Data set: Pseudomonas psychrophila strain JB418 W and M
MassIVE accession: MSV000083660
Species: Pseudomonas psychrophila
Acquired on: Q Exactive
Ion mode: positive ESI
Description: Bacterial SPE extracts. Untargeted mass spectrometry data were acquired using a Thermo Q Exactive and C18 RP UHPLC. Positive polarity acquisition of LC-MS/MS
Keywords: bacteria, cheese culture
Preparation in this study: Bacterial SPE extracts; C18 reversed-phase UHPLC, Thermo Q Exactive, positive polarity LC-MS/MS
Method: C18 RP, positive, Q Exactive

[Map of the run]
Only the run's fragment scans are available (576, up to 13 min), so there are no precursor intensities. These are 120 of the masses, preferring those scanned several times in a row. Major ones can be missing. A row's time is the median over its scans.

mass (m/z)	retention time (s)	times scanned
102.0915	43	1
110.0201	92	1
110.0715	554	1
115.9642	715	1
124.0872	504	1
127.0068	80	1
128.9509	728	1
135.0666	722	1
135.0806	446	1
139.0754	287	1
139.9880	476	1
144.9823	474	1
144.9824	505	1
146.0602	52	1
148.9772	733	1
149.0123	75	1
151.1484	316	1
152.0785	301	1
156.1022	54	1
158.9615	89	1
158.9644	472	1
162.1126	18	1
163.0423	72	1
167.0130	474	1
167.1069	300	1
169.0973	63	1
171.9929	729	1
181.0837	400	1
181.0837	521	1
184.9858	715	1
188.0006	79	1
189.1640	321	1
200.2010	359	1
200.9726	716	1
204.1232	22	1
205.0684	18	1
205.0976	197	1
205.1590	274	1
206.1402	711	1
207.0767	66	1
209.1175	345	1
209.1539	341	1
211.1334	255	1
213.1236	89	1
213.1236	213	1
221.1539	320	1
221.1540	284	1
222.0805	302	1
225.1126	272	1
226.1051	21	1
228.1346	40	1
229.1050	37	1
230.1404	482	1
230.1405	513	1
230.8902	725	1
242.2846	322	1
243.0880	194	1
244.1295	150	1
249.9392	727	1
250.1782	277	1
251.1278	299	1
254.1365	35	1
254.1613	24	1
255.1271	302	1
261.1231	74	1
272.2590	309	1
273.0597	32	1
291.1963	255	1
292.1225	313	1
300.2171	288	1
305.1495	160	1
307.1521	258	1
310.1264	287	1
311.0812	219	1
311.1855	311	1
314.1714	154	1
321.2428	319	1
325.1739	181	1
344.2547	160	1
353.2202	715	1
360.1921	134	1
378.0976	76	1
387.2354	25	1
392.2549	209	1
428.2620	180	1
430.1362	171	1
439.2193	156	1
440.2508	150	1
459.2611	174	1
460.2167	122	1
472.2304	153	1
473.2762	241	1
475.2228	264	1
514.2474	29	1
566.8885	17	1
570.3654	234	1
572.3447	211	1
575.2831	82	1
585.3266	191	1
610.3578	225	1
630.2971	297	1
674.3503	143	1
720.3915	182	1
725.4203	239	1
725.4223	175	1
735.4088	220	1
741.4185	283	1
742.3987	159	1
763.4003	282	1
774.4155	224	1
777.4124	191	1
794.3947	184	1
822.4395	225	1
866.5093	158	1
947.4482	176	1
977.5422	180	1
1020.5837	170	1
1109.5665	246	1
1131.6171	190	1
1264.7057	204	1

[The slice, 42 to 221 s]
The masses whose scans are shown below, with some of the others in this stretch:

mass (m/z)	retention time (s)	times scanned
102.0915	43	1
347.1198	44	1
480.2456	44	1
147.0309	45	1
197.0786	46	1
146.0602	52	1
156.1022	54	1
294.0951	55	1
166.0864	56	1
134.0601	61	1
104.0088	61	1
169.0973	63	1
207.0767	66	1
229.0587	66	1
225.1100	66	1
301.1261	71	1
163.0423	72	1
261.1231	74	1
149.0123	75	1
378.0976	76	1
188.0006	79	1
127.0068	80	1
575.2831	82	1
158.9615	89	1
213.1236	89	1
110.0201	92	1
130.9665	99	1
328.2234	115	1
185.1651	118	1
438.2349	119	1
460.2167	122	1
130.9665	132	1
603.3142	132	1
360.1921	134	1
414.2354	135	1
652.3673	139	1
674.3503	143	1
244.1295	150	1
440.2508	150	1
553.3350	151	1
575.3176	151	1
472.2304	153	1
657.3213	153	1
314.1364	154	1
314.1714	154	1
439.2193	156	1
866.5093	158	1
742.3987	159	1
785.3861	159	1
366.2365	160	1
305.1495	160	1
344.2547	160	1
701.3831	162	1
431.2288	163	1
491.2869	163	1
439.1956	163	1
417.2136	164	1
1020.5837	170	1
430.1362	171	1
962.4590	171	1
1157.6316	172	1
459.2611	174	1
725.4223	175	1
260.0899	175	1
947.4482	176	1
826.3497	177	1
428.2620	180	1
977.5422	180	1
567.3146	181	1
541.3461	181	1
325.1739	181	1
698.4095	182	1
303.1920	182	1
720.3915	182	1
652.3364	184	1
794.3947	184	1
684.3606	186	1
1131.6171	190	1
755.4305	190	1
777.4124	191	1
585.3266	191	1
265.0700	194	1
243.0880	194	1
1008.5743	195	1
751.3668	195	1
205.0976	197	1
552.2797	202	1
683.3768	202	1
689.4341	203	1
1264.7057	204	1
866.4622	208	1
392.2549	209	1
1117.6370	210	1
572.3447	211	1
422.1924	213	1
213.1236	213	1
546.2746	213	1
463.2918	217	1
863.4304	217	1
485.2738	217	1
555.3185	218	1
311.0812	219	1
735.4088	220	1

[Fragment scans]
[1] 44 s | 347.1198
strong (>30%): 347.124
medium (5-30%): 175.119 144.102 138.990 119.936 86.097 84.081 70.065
Small ions: 144.102 C7H14NO2+, 86.097 C5H12N+, 84.081 C5H10N+, 70.065 C4H8N+. Possible markers: 86.097 (leucine or isoleucine immonium), 84.081 (lysine or pipecolate immonium), 70.065 (proline immonium). Ranked ion formulas (unconfirmed): C12H19N4O8+, score 0.41.

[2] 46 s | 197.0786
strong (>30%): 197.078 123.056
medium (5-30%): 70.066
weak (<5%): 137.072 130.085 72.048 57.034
Small ions: 123.056 C6H7N2O+, 57.034 C3H5O+. Ranked ion formulas (unconfirmed): C6H9N6O2+, score 0.38.

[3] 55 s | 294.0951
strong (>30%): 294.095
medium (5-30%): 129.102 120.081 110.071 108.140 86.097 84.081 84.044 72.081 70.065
Ranked ion formulas (unconfirmed): C18H16NOS+, score 0.52; C12H17NNaO6+, score 0.18. Top candidate: [M+H]+ of C18H15NOS. If C18H16NOS+: peaks explained: 120.081 C8H10N+, 84.044 C4H6NO+, 70.065 C4H8N+.

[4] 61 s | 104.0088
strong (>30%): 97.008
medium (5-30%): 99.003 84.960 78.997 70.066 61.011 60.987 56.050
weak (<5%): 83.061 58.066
Unknown.

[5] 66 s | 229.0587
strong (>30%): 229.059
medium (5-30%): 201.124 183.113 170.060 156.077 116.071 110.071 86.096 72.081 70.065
Small ions: 116.071 C5H10NO2+, 110.071 C5H8N3+, 72.081 C4H10N+, 70.065 C4H8N+. Possible markers: 110.071 (histidine immonium), 70.065 (proline immonium).

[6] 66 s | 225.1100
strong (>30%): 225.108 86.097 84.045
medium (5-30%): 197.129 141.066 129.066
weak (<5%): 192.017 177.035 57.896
Small ions: 86.097 C5H12N+. Possible markers: 86.097 (leucine or isoleucine immonium).

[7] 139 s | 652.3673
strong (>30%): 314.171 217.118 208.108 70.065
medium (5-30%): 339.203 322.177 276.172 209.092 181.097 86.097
Likely formula C30H49N7O9 ([M+H]+, ion C30H50N7O9+).
Peak formulas, by exact mass: 70.065 = C4H8N+ | 86.097 = C5H12N+ | 181.097 = C9H13N2O2+ | 208.108 = C10H14N3O2+ | 209.092 = C10H13N2O3+ | 217.118 = C9H17N2O4+ | 276.172 = C15H22N3O2+ | 314.171 = C14H24N3O5+ | 339.203 = C16H27N4O4+

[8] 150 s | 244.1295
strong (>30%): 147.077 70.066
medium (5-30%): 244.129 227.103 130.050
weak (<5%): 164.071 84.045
The ion is C10H18N3O4+. Likely class: Carboxylic acids and derivatives.
Peak formulas, by exact mass: 70.066 = C4H8N+ | 130.050 = C5H8NO3+ | 147.077 = C5H11N2O3+ | 227.103 = C10H15N2O4+ | 244.129 = C10H18N3O4+ precursor

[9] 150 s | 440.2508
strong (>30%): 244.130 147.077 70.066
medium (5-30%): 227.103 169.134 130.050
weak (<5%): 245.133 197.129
Likely formula C20H33N5O6 ([M+H]+, ion C20H34N5O6+). Likely class: Polypeptides.
Structure candidates for C20H33N5O6 [M+H]+, most likely first: CC(C)C(NC(=O)C1CCCN1)C(=O)N1CCCC1C(=O)NC(CCC(N)=O)C(=O)O (in silico) 0.22 | something else 0.78
Peak formulas, by exact mass: 70.066 = C4H8N+ | 130.050 = C5H8NO3+ | 147.077 = C5H11N2O3+ | 169.134 = C9H17N2O+ | 197.129 = C10H17N2O2+ | 227.103 = C10H15N2O4+ | 244.130 = C10H18N3O4+

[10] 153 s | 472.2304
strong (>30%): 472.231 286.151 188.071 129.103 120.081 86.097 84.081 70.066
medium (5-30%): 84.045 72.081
Ion formula probably C22H30N7O5+.
Peak formulas, by exact mass: 70.066 = C4H8N+ | 72.081 = C4H10N+ | 84.045 = C4H6NO+ | 84.081 = C5H10N+ | 86.097 = C5H12N+ | 120.081 = C8H10N+ | 129.103 = C6H13N2O+ | 188.071 = C11H10NO2+ | 286.151 = C11H20N5O4+ | 472.231 = C22H30N7O5+ precursor

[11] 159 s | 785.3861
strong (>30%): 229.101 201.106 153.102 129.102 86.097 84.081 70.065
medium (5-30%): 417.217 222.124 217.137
Likely formula C34H56N8O11S ([M+H]+, ion C34H57N8O11S+). Likely class: Polypeptides.
Peak formulas, by exact mass: 70.065 = C4H8N+ | 84.081 = C5H10N+ | 86.097 = C5H12N+ | 129.102 = C6H13N2O+ | 153.102 = C8H13N2O+ | 217.137 = C10H21N2OS+ | 222.124 = C11H16N3O2+

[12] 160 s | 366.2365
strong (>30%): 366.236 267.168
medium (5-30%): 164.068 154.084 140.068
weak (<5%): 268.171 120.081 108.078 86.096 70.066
Likely formula C17H33N3O4 ([M+Na]+, ion C17H33N3NaO4+).
Peak formulas, by exact mass: 70.066 = C4H8N+ | 86.096 = C5H12N+ | 108.078 = C5H11NNa+ | 120.081 = C8H10N+ | 140.068 = C5H11NNaO2+ | 154.084 = C6H13NNaO2+ | 164.068 = C7H11NNaO2+ | 267.168 = C12H24N2NaO3+ | 366.236 = C17H33N3NaO4+ precursor

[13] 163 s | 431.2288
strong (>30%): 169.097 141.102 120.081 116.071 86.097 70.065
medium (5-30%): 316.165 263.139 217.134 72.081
Likely formula C22H30N4O5 ([M+H]+, ion C22H31N4O5+). Likely class: Polypeptides.
Structure candidates for C22H30N4O5 [M+H]+, most likely first: CC(N)C(=O)N1CCCC1C(=O)NC(Cc1ccccc1)C(=O)N1CCCC1C(=O)O (in silico) 0.22 | something else 0.78
Peak formulas, by exact mass: 70.065 = C4H8N+ | 72.081 = C4H10N+ | 86.097 = C5H12N+ | 116.071 = C5H10NO2+ | 120.081 = C8H10N+ | 141.102 = C7H13N2O+ | 169.097 = C8H13N2O2+ | 217.134 = C13H17N2O+ | 263.139 = C14H19N2O3+ | 316.165 = C17H22N3O3+

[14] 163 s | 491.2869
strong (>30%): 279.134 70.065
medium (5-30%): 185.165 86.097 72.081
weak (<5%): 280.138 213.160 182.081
Likely formula C25H38N4O6 ([M+H]+, ion C25H39N4O6+).
Structure candidates for C25H38N4O6 [M+H]+, most likely first: CCC(C)C(N)C(=O)NC(C(=O)N1CCCC1C(=O)NC(Cc1ccc(O)cc1)C(=O)O)C(C)C (in silico) 0.08 | CCC(C)C(NC(=O)C(N)C(C)C)C(=O)N1CCCC1C(=O)NC(Cc1ccc(O)cc1)C(=O)O (in silico) 0.03 | something else 0.89
Peak formulas, by exact mass: 70.065 = C4H8N+ | 72.081 = C4H10N+ | 86.097 = C5H12N+ | 185.165 = C10H21N2O+ | 279.134 = C14H19N2O4+

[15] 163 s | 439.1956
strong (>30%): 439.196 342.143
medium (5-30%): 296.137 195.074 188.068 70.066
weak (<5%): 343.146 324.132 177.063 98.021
Likely formula C21H28N4O5 ([M+Na]+, ion C21H28N4NaO5+).
Structure candidates for C21H28N4O5 [M+Na]+, most likely first: NCC(=O)N1CCCC1C(=O)NC(Cc1ccccc1)C(=O)N1CCCC1C(=O)O (in silico) 0.16 | something else 0.84
Peak formulas, by exact mass: 70.066 = C4H8N+ | 98.021 = C2H5NNaO2+ | 177.063 = C7H10N2NaO2+ | 188.068 = C9H11NNaO2+ | 195.074 = C7H12N2NaO3+ | 296.137 = C15H19N3NaO2+ | 324.132 = C16H19N3NaO3+ | 342.143 = C16H21N3NaO4+ | 439.196 = C21H28N4NaO5+ precursor

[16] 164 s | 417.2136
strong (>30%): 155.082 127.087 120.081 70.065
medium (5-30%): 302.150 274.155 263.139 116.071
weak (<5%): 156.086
Comes out with scan 15, and together they fit one molecule, C21H28N4O5, as [M+Na]+ there and [M+H]+ here. The ion is then C21H29N4O5+.
Structure candidates for C21H28N4O5 [M+H]+, most likely first: NCC(=O)N1CCCC1C(=O)NC(Cc1ccccc1)C(=O)N1CCCC1C(=O)O (in silico) 0.21 | something else 0.79
Peak formulas, by exact mass: 70.065 = C4H8N+ | 116.071 = C5H10NO2+ | 120.081 = C8H10N+ | 127.087 = C6H11N2O+ | 155.082 = C7H11N2O2+ | 263.139 = C14H19N2O3+ | 274.155 = C15H20N3O2+ | 302.150 = C16H20N3O3+

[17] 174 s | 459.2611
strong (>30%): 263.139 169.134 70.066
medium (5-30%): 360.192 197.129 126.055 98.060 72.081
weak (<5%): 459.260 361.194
Likely formula C24H34N4O5 ([M+H]+, ion C24H35N4O5+). Likely class: Polypeptides.
Structure candidates for C24H34N4O5 [M+H]+, most likely first: CC(C)C(N)C(=O)N1CCCC1C(=O)N1CCCC1C(=O)NC(Cc1ccccc1)C(=O)O (in silico) 0.22 | something else 0.78
Peak formulas, by exact mass: 70.066 = C4H8N+ | 72.081 = C4H10N+ | 98.060 = C5H8NO+ | 126.055 = C6H8NO2+ | 169.134 = C9H17N2O+ | 197.129 = C10H17N2O2+ | 263.139 = C14H19N2O3+ | 360.192 = C19H26N3O4+ | 459.260 = C24H35N4O5+ precursor

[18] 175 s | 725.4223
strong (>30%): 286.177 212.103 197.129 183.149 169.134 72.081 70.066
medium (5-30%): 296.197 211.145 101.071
Likely formula C33H56N8O10 ([M+H]+, ion C33H57N8O10+).
Peak formulas, by exact mass: 70.066 = C4H8N+ | 72.081 = C4H10N+ | 101.071 = C4H9N2O+ | 169.134 = C9H17N2O+ | 183.149 = C10H19N2O+ | 197.129 = C10H17N2O2+ | 211.145 = C11H19N2O2+ | 212.103 = C9H14N3O3+ | 286.177 = C13H24N3O4+ | 296.197 = C15H26N3O3+

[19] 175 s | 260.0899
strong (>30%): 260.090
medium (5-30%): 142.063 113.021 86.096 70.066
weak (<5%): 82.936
C12H15NO4, seen as [M+Na]+; assigned to N-lactoyl-phenylalanine, CC(O)C(=O)NC(Cc1ccccc1)C(=O)O. Likely class: Carboxylic acids and derivatives.
Structure candidates for C12H15NO4 [M+Na]+, most likely first: N-lactoyl-phenylalanine, CC(O)C(=O)NC(Cc1ccccc1)C(=O)O 0.90 | something else 0.10
Peak formulas, by exact mass: 70.066 = C4H8N+ | 86.096 = C5H12N+ | 113.021 = C3H6NaO3+ | 142.063 = C8H9NNa+ | 260.090 = C12H15NNaO4+ precursor

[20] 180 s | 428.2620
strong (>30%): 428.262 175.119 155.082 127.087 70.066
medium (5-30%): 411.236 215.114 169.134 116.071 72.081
Likely formula C18H33N7O5 ([M+H]+, ion C18H34N7O5+). Likely class: Polypeptides.
Peak formulas, by exact mass: 70.066 = C4H8N+ | 72.081 = C4H10N+ | 116.071 = C5H10NO2+ | 127.087 = C6H11N2O+ | 155.082 = C7H11N2O2+ | 169.134 = C9H17N2O+ | 175.119 = C6H15N4O2+ | 215.114 = C8H15N4O3+ | 411.236 = C18H31N6O5+ | 428.262 = C18H34N7O5+ precursor

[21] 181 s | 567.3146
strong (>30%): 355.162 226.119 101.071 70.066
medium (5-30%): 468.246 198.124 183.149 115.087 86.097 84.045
Likely formula C26H42N6O8 ([M+H]+, ion C26H43N6O8+). Likely class: Carboxylic acids and derivatives.
Peak formulas, by exact mass: 70.066 = C4H8N+ | 84.045 = C4H6NO+ | 86.097 = C5H12N+ | 101.071 = C4H9N2O+ | 115.087 = C5H11N2O+ | 183.149 = C10H19N2O+ | 198.124 = C9H16N3O2+ | 226.119 = C10H16N3O3+ | 355.162 = C15H23N4O6+ | 468.246 = C21H34N5O7+

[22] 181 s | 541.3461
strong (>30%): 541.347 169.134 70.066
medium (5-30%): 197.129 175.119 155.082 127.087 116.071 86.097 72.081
Likely formula C24H44N8O6 ([M+H]+, ion C24H45N8O6+). Likely class: Polypeptides.
Peak formulas, by exact mass: 70.066 = C4H8N+ | 72.081 = C4H10N+ | 86.097 = C5H12N+ | 116.071 = C5H10NO2+ | 127.087 = C6H11N2O+ | 155.082 = C7H11N2O2+ | 169.134 = C9H17N2O+ | 175.119 = C6H15N4O2+ | 197.129 = C10H17N2O2+ | 541.347 = C24H45N8O6+ precursor

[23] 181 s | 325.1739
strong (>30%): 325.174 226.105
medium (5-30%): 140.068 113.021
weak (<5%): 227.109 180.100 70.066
Likely formula C14H26N2O5 ([M+Na]+, ion C14H26N2NaO5+).
Peak formulas, by exact mass: 113.021 = C3H6NaO3+ | 140.068 = C5H11NNaO2+ | 226.105 = C9H17NNaO4+ | 325.174 = C14H26N2NaO5+ precursor

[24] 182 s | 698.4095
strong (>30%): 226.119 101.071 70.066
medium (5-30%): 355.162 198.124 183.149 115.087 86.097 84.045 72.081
Likely formula C32H55N7O10 ([M+H]+, ion C32H56N7O10+). Likely class: Carboxylic acids and derivatives.
Peak formulas, by exact mass: 70.066 = C4H8N+ | 72.081 = C4H10N+ | 84.045 = C4H6NO+ | 86.097 = C5H12N+ | 101.071 = C4H9N2O+ | 115.087 = C5H11N2O+ | 183.149 = C10H19N2O+ | 198.124 = C9H16N3O2+ | 226.119 = C10H16N3O3+ | 355.162 = C15H23N4O6+

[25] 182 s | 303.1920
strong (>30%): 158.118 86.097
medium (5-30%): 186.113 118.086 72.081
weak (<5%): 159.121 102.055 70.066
Elutes with scan 23, and together they fit one molecule, C14H26N2O5, as [M+Na]+ there and [M+H]+ here. That would make the ion C14H27N2O5+.
Peak formulas, by exact mass: 72.081 = C4H10N+ | 86.097 = C5H12N+ | 118.086 = C5H12NO2+ | 158.118 = C8H16NO2+ | 186.113 = C9H16NO3+

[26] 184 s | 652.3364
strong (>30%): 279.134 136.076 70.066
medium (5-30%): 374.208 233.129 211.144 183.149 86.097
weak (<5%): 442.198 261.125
Likely formula C34H45N5O8 ([M+H]+, ion C34H46N5O8+).
Structure candidates for C34H45N5O8 [M+H]+, most likely first: CC(C)CC(N)C(=O)N1CCCC1C(=O)NC(Cc1ccc(O)cc1)C(=O)N1CCCC1C(=O)NC(Cc1ccc(O)cc1)C(=O)O 0.45 | CCC(C)C(N)C(=O)N1CCCC1C(=O)NC(Cc1ccc(O)cc1)C(=O)N1CCCC1C(=O)NC(Cc1ccc(O)cc1)C(=O)O (in silico) 0.05 | something else 0.50
Peak formulas, by exact mass: 70.066 = C4H8N+ | 86.097 = C5H12N+ | 136.076 = C8H10NO+ | 183.149 = C10H19N2O+ | 211.144 = C11H19N2O2+ | 233.129 = C13H17N2O2+ | 261.125 = C14H17N2O3+ | 279.134 = C14H19N2O4+ | 374.208 = C20H28N3O4+ | 442.198 = C23H28N3O6+

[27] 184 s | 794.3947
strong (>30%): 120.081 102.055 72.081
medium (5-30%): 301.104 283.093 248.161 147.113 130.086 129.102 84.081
The ion is C36H56N7O13+. Likely class: Carboxylic acids and derivatives.
Peak formulas, by exact mass: 72.081 = C4H10N+ | 84.081 = C5H10N+ | 102.055 = C4H8NO2+ | 120.081 = C8H10N+ | 129.102 = C6H13N2O+ | 130.086 = C6H12NO2+ | 147.113 = C6H15N2O2+ | 248.161 = C10H22N3O4+ | 283.093 = C12H15N2O6+

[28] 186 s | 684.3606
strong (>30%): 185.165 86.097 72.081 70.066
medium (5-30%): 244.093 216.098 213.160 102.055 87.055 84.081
Ion formula probably C35H50N5O9+.
Peak formulas, by exact mass: 70.066 = C4H8N+ | 72.081 = C4H10N+ | 84.081 = C5H10N+ | 86.097 = C5H12N+ | 87.055 = C3H7N2O+ | 102.055 = C4H8NO2+ | 185.165 = C10H21N2O+ | 213.160 = C11H21N2O2+ | 216.098 = C8H14N3O4+ | 244.093 = C9H14N3O5+

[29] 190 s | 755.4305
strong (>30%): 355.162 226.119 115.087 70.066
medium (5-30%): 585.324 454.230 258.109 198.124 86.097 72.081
Likely formula C34H58N8O11 ([M+H]+, ion C34H59N8O11+).
Peak formulas, by exact mass: 70.066 = C4H8N+ | 72.081 = C4H10N+ | 86.097 = C5H12N+ | 115.087 = C5H11N2O+ | 198.124 = C9H16N3O2+ | 226.119 = C10H16N3O3+ | 258.109 = C10H16N3O5+ | 355.162 = C15H23N4O6+ | 454.230 = C20H32N5O7+ | 585.324 = C26H45N6O9+

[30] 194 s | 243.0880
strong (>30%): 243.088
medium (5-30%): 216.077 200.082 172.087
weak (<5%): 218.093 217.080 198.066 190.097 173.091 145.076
Neutral formula C12H10N4O2 ([M+H]+); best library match lumichrome, SMILES Cc1cc2nc3[nH]c(=O)[nH]c(=O)c3nc2cc1C. Class: Organoheterocyclic compounds / Pteridines and derivatives.
Peak formulas, by exact mass: 172.087 = C10H10N3+ | 198.066 = C11H8N3O+ | 200.082 = C11H10N3O+ | 216.077 = C11H10N3O2+ | 243.088 = C12H11N4O2+ precursor

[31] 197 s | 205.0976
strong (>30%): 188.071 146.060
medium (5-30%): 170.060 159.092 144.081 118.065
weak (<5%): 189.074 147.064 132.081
Putatively Tryptophan (C11H12N2O2, [M+H]+): NC(Cc1c[nH]c2ccccc12)C(=O)O Could also be O=C(O)CNCc1c[nH]c2ccccc12. Compound class: Organoheterocyclic compounds > Indoles and derivatives.
Peak formulas, by exact mass: 118.065 = C8H8N+ | 132.081 = C9H10N+ | 144.081 = C10H10N+ | 146.060 = C9H8NO+ | 159.092 = C10H11N2+ | 170.060 = C11H8NO+ | 188.071 = C11H10NO2+

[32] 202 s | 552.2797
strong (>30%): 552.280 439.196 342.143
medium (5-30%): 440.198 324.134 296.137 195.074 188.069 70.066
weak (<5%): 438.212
Likely formula C27H39N5O6 ([M+Na]+, ion C27H39N5NaO6+).
Structure candidates for C27H39N5O6 [M+Na]+, most likely first: CCC(C)C(NC(=O)C1CCCN1C(=O)C(Cc1ccccc1)NC(=O)CNC(=O)C1CCCN1)C(=O)O (in silico) 0.07 | CCC(C)C(NC(=O)C1CCCN1C(=O)C(Cc1ccccc1)NC(=O)C1CCCN1C(=O)CN)C(=O)O 0.04 | CC(C)CC(NC(=O)C1CCCN1C(=O)C(Cc1ccccc1)NC(=O)CNC(=O)C1CCCN1)C(=O)O (in silico) 0.03 | something else 0.86
Peak formulas, by exact mass: 70.066 = C4H8N+ | 188.069 = C9H11NNaO2+ | 195.074 = C7H12N2NaO3+ | 296.137 = C15H19N3NaO2+ | 342.143 = C16H21N3NaO4+ | 439.196 = C21H28N4NaO5+ | 552.280 = C27H39N5NaO6+ precursor

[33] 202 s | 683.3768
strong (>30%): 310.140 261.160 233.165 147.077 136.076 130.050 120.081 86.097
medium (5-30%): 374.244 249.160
Likely formula C35H50N6O8 ([M+H]+, ion C35H51N6O8+).
Peak formulas, by exact mass: 86.097 = C5H12N+ | 120.081 = C8H10N+ | 130.050 = C5H8NO3+ | 136.076 = C8H10NO+ | 147.077 = C5H11N2O3+ | 233.165 = C14H21N2O+ | 249.160 = C14H21N2O2+ | 261.160 = C15H21N2O2+ | 310.140 = C14H20N3O5+ | 374.244 = C21H32N3O3+

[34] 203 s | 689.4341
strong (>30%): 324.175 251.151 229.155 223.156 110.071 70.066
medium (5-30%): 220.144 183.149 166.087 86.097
Likely formula C34H56N8O7 ([M+H]+, ion C34H57N8O7+). This scan alone may not settle the call.
Structure candidates for C34H56N8O7 [M+H]+, most likely first: CC(C)CC(NC(=O)C1CCCN1C(=O)C(CC(C)C)NC(=O)C1CCCN1C(=O)C(CC(C)C)NC(=O)C(N)Cc1cnc[nH]1)C(=O)O 0.22 | CC(C)CC(N)C(=O)NC(Cc1cnc[nH]1)C(=O)NC(CC(C)C)C(=O)N1CCCC1C(=O)NC(CC(C)C)C(=O)N1CCCC1C(=O)O 0.03 | something else 0.75
Peak formulas, by exact mass: 70.066 = C4H8N+ | 86.097 = C5H12N+ | 110.071 = C5H8N3+ | 166.087 = C9H12NO2+ | 183.149 = C10H19N2O+ | 220.144 = C12H18N3O+ | 223.156 = C11H19N4O+ | 229.155 = C11H21N2O3+ | 251.151 = C12H19N4O2+ | 324.175 = C24H22N+

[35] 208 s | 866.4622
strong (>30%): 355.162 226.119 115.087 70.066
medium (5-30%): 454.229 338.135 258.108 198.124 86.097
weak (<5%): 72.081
The ion is C39H64N9O13+. Likely class: Polypeptides.
Peak formulas, by exact mass: 70.066 = C4H8N+ | 72.081 = C4H10N+ | 86.097 = C5H12N+ | 115.087 = C5H11N2O+ | 198.124 = C9H16N3O2+ | 226.119 = C10H16N3O3+ | 258.108 = C10H16N3O5+ | 338.135 = C15H20N3O6+ | 355.162 = C15H23N4O6+

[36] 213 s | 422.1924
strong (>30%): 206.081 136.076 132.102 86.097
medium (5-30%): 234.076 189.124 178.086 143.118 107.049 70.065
Likely formula C20H27N3O7 ([M+H]+, ion C20H28N3O7+). Likely class: Polypeptides.
Peak formulas, by exact mass: 70.065 = C4H8N+ | 86.097 = C5H12N+ | 107.049 = C7H7O+ | 132.102 = C6H14NO2+ | 136.076 = C8H10NO+ | 143.118 = C7H15N2O+ | 178.086 = C10H12NO2+ | 189.124 = C8H17N2O3+ | 206.081 = C11H12NO3+ | 234.076 = C12H12NO4+

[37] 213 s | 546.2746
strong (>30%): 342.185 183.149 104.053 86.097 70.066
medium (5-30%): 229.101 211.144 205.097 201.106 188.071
Likely formula C27H39N5O5S ([M+H]+, ion C27H40N5O5S+).
Structure candidates for C27H39N5O5S [M+H]+, most likely first: CSCCC(N)C(=O)N1CCCC1C(=O)NC(CC(C)C)C(=O)NC(Cc1c[nH]c2ccccc12)C(=O)O (in silico) 0.08 | CCC(C)C(NC(=O)C1CCCN1C(=O)C(N)CCSC)C(=O)NC(Cc1c[nH]c2ccccc12)C(=O)O (in silico) 0.06 | something else 0.86
Peak formulas, by exact mass: 70.066 = C4H8N+ | 86.097 = C5H12N+ | 104.053 = C4H10NS+ | 183.149 = C10H19N2O+ | 188.071 = C11H10NO2+ | 201.106 = C9H17N2OS+ | 205.097 = C11H13N2O2+ | 211.144 = C11H19N2O2+

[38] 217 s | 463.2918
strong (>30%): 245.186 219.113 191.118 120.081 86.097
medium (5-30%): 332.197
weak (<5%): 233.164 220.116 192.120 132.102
Likely formula C24H38N4O5 ([M+H]+, ion C24H39N4O5+). Likely class: Polypeptides.
Structure candidates for C24H38N4O5 [M+H]+, most likely first: CC(C)CC(NC(=O)C(CC(C)C)NC(=O)C(Cc1ccccc1)NC(=O)C(C)N)C(=O)O (in silico) 0.14 | CCC(C)C(NC(=O)C(CC(C)C)NC(=O)C(Cc1ccccc1)NC(=O)C(C)N)C(=O)O (in silico) 0.04 | something else 0.82
Peak formulas, by exact mass: 86.097 = C5H12N+ | 120.081 = C8H10N+ | 191.118 = C11H15N2O+ | 219.113 = C12H15N2O2+ | 245.186 = C12H25N2O3+ | 332.197 = C18H26N3O3+

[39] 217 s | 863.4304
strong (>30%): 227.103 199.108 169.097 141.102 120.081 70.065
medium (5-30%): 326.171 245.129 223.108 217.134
Likely formula C43H58N8O11 ([M+H]+, ion C43H59N8O11+). Likely class: Polypeptides.
Peak formulas, by exact mass: 70.065 = C4H8N+ | 120.081 = C8H10N+ | 141.102 = C7H13N2O+ | 169.097 = C8H13N2O2+ | 199.108 = C9H15N2O3+ | 217.134 = C13H17N2O+ | 223.108 = C11H15N2O3+ | 227.103 = C10H15N2O4+ | 245.129 = C14H17N2O2+ | 326.171 = C15H24N3O5+

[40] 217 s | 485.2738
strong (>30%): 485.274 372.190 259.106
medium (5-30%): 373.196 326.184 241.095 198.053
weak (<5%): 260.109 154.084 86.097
Elutes with scan 38, and the two masses fit one molecule, C24H38N4O5, as [M+H]+ there and [M+Na]+ here. The ion is then C24H38N4NaO5+.
Structure candidates for C24H38N4O5 [M+Na]+, most likely first: CCC(C)C(NC(=O)C(Cc1ccccc1)NC(=O)C(C)N)C(=O)NC(CC(C)C)C(=O)O (in silico) 0.06 | CCC(C)C(NC(=O)C(NC(=O)C(Cc1ccccc1)NC(=O)C(C)N)C(C)CC)C(=O)O (in silico) 0.04 | something else 0.90
Peak formulas, by exact mass: 86.097 = C5H12N+ | 154.084 = C6H13NNaO2+ | 198.053 = C10H9NNaO2+ | 241.095 = C12H14N2NaO2+ | 259.106 = C12H16N2NaO3+ | 326.184 = C17H25N3NaO2+ | 372.190 = C18H27N3NaO4+ | 485.274 = C24H38N4NaO5+ precursor

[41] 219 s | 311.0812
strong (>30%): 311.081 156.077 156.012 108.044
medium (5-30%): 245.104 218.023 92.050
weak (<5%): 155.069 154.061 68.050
[M+H]+ of Sulfadimethoxine (C12H14N4O4S); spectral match. COc1cc(NS(=O)(=O)c2ccc(N)cc2)nc(OC)n1 Could also be Sulfadoxine (COc1ncnc(NS(=O)(=O)c2ccc(N)cc2)c1OC). Class: Benzenoids / Benzene and substituted derivatives.
Peak formulas, by exact mass: 92.050 = C6H6N+ | 108.044 = C6H6NO+ | 154.061 = C6H8N3O2+ | 156.012 = C6H6NO2S+ | 156.077 = C6H10N3O2+ | 218.023 = C6H8N3O4S+ | 245.104 = C12H13N4O2+ | 311.081 = C12H15N4O4S+ precursor

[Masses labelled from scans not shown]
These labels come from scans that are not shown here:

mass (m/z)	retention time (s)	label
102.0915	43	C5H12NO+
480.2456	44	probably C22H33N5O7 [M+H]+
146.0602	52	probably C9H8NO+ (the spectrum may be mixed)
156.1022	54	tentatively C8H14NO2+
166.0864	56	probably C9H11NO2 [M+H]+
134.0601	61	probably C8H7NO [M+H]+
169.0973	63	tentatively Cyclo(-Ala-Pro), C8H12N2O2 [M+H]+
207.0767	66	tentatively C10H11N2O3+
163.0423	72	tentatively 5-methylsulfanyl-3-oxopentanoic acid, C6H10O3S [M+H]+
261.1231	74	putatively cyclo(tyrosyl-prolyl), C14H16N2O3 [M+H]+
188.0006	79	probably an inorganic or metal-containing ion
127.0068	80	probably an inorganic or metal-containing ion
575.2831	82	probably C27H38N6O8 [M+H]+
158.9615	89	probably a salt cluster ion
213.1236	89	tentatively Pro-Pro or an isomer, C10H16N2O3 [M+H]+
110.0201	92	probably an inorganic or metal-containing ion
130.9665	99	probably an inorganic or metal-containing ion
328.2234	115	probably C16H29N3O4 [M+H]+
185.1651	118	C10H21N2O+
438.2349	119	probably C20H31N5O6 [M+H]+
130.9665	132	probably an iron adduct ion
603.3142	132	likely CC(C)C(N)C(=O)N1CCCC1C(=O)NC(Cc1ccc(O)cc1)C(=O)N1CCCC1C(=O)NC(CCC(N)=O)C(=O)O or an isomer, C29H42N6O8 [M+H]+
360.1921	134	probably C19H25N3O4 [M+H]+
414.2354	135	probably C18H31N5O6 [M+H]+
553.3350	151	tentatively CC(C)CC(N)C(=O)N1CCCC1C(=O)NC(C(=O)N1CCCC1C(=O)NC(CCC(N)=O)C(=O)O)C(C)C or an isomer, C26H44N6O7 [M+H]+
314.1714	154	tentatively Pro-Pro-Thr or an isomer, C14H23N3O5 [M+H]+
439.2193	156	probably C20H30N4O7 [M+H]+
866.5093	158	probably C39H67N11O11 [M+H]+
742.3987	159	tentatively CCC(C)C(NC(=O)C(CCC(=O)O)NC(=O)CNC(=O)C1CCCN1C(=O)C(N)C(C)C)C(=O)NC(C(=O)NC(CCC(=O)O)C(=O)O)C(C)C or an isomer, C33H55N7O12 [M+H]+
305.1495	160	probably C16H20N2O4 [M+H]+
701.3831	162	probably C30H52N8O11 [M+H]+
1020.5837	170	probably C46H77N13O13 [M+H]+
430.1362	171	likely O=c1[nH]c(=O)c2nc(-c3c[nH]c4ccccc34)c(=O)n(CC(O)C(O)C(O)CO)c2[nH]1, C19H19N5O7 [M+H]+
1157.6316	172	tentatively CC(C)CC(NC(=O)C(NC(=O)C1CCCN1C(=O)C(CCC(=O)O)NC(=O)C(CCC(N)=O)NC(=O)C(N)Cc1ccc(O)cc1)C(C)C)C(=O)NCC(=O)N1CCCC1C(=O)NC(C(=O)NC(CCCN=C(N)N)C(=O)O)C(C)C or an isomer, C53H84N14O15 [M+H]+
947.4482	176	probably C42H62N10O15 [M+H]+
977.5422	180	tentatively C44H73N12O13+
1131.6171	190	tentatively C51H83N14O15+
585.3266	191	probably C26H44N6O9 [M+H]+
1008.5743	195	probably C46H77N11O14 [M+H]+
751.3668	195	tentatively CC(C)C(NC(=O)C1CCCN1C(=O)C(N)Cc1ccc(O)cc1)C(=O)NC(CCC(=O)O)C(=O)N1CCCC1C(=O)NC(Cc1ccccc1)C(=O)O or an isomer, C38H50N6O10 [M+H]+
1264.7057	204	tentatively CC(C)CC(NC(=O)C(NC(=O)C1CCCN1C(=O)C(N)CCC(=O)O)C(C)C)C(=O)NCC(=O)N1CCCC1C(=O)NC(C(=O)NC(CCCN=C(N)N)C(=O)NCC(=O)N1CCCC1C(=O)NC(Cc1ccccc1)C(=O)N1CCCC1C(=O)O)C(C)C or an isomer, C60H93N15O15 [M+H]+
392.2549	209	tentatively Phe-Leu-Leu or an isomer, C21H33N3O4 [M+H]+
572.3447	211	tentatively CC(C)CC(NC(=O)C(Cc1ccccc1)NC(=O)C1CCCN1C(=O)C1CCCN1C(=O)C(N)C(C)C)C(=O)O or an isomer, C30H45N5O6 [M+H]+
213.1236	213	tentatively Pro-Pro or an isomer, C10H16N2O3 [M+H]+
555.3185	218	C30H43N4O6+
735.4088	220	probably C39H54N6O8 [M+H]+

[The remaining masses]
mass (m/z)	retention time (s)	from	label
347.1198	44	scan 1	unlabelled
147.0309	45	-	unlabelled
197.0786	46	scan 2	unlabelled
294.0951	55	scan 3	unlabelled
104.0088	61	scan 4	unlabelled
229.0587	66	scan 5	unlabelled
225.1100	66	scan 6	unlabelled
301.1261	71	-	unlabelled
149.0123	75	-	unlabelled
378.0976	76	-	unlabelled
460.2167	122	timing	probably [M+Na]+ of the molecule that gives 438.2349 (C20H31N5O6)
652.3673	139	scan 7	probably C30H49N7O9 [M+H]+
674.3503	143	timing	probably [M+Na]+ of the molecule that gives 652.3673 (C30H49N7O9)
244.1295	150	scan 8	C10H18N3O4+
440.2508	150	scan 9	probably C20H33N5O6 [M+H]+
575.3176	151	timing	probably [M+Na]+ of the molecule that gives 553.3350 (C26H44N6O7)
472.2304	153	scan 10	tentatively C22H30N7O5+
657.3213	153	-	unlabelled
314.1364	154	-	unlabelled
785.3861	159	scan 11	probably C34H56N8O11S [M+H]+
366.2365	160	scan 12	probably C17H33N3O4 [M+Na]+
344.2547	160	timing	probably [M+H]+ of the molecule that gives 366.2365 (C17H33N3O4)
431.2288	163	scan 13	probably C22H30N4O5 [M+H]+
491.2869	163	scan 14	probably C25H38N4O6 [M+H]+
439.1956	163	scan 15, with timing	probably [M+Na]+ of the molecule that gives 417.2136 (C21H28N4O5)
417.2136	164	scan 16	probably C21H28N4O5 [M+H]+
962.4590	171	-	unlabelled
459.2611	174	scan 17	probably C24H34N4O5 [M+H]+
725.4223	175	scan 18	probably C33H56N8O10 [M+H]+
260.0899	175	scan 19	N-lactoyl-phenylalanine, C12H15NO4 [M+Na]+
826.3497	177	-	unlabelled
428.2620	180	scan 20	probably C18H33N7O5 [M+H]+
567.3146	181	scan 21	probably C26H42N6O8 [M+H]+
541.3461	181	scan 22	probably C24H44N8O6 [M+H]+
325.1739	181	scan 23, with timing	probably [M+Na]+ of the molecule that gives 303.1920 (C14H26N2O5)
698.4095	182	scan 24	probably C32H55N7O10 [M+H]+
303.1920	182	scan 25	probably C14H26N2O5 [M+H]+
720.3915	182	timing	probably [M+Na]+ of the molecule that gives 698.4095 (C32H55N7O10)
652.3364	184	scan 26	probably C34H45N5O8 [M+H]+
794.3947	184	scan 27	C36H56N7O13+
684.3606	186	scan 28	tentatively C35H50N5O9+
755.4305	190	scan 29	probably C34H58N8O11 [M+H]+
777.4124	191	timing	probably [M+Na]+ of the molecule that gives 755.4305 (C34H58N8O11)
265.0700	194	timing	probably [M+Na]+ of the molecule that gives 243.0880 (putatively lumichrome)
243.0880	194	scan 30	putatively lumichrome, C12H10N4O2 [M+H]+
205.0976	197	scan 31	putatively Tryptophan or an isomer, C11H12N2O2 [M+H]+
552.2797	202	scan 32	probably C27H39N5O6 [M+Na]+
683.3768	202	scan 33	probably C35H50N6O8 [M+H]+
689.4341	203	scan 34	probably C34H56N8O7 [M+H]+
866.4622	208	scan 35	C39H64N9O13+
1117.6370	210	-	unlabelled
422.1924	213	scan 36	probably C20H27N3O7 [M+H]+
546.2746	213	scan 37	probably C27H39N5O5S [M+H]+
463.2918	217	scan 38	probably C24H38N4O5 [M+H]+
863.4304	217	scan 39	probably C43H58N8O11 [M+H]+
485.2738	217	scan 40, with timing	probably [M+Na]+ of the molecule that gives 463.2918 (C24H38N4O5)
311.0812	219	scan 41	putatively Sulfadimethoxine or an isomer, C12H14N4O4S [M+H]+, often an added standard

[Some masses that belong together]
- At 119 s, 2 masses probably come from one molecule, C20H31N5O6: 438.2349 [M+H]+ and 460.2167 [M+Na]+.
- At 139 s, 2 masses probably come from one molecule, C30H49N7O9: 652.3673 [M+H]+ and 674.3503 [M+Na]+.
- At 151 s, 2 masses probably come from one molecule, tentatively CC(C)CC(N)C(=O)N1CCCC1C(=O)NC(C(=O)N1CCCC1C(=O)NC(CCC(N)=O)C(=O)O)C(C)C or an isomer (C26H44N6O7): 553.3350 [M+H]+ and 575.3176 [M+Na]+.
- At 160 s, 2 masses probably come from one molecule, C17H33N3O4: 366.2365 [M+Na]+ and 344.2547 [M+H]+.
- At 164 s, 2 masses probably come from one molecule, C21H28N4O5: 417.2136 [M+H]+ and 439.1956 [M+Na]+.
- At 182 s, 2 masses probably come from one molecule, C32H55N7O10: 698.4095 [M+H]+ and 720.3915 [M+Na]+.
- At 182 s, 2 masses probably come from one molecule, C14H26N2O5: 303.1920 [M+H]+ and 325.1739 [M+Na]+.
- At 190 s, 2 masses probably come from one molecule, C34H58N8O11: 755.4305 [M+H]+ and 777.4124 [M+Na]+.
- At 194 s, 2 masses probably come from one molecule, putatively lumichrome (C12H10N4O2): 243.0880 [M+H]+ and 265.0700 [M+Na]+.
- At 217 s, 2 masses probably come from one molecule, C24H38N4O5: 463.2918 [M+H]+ and 485.2738 [M+Na]+.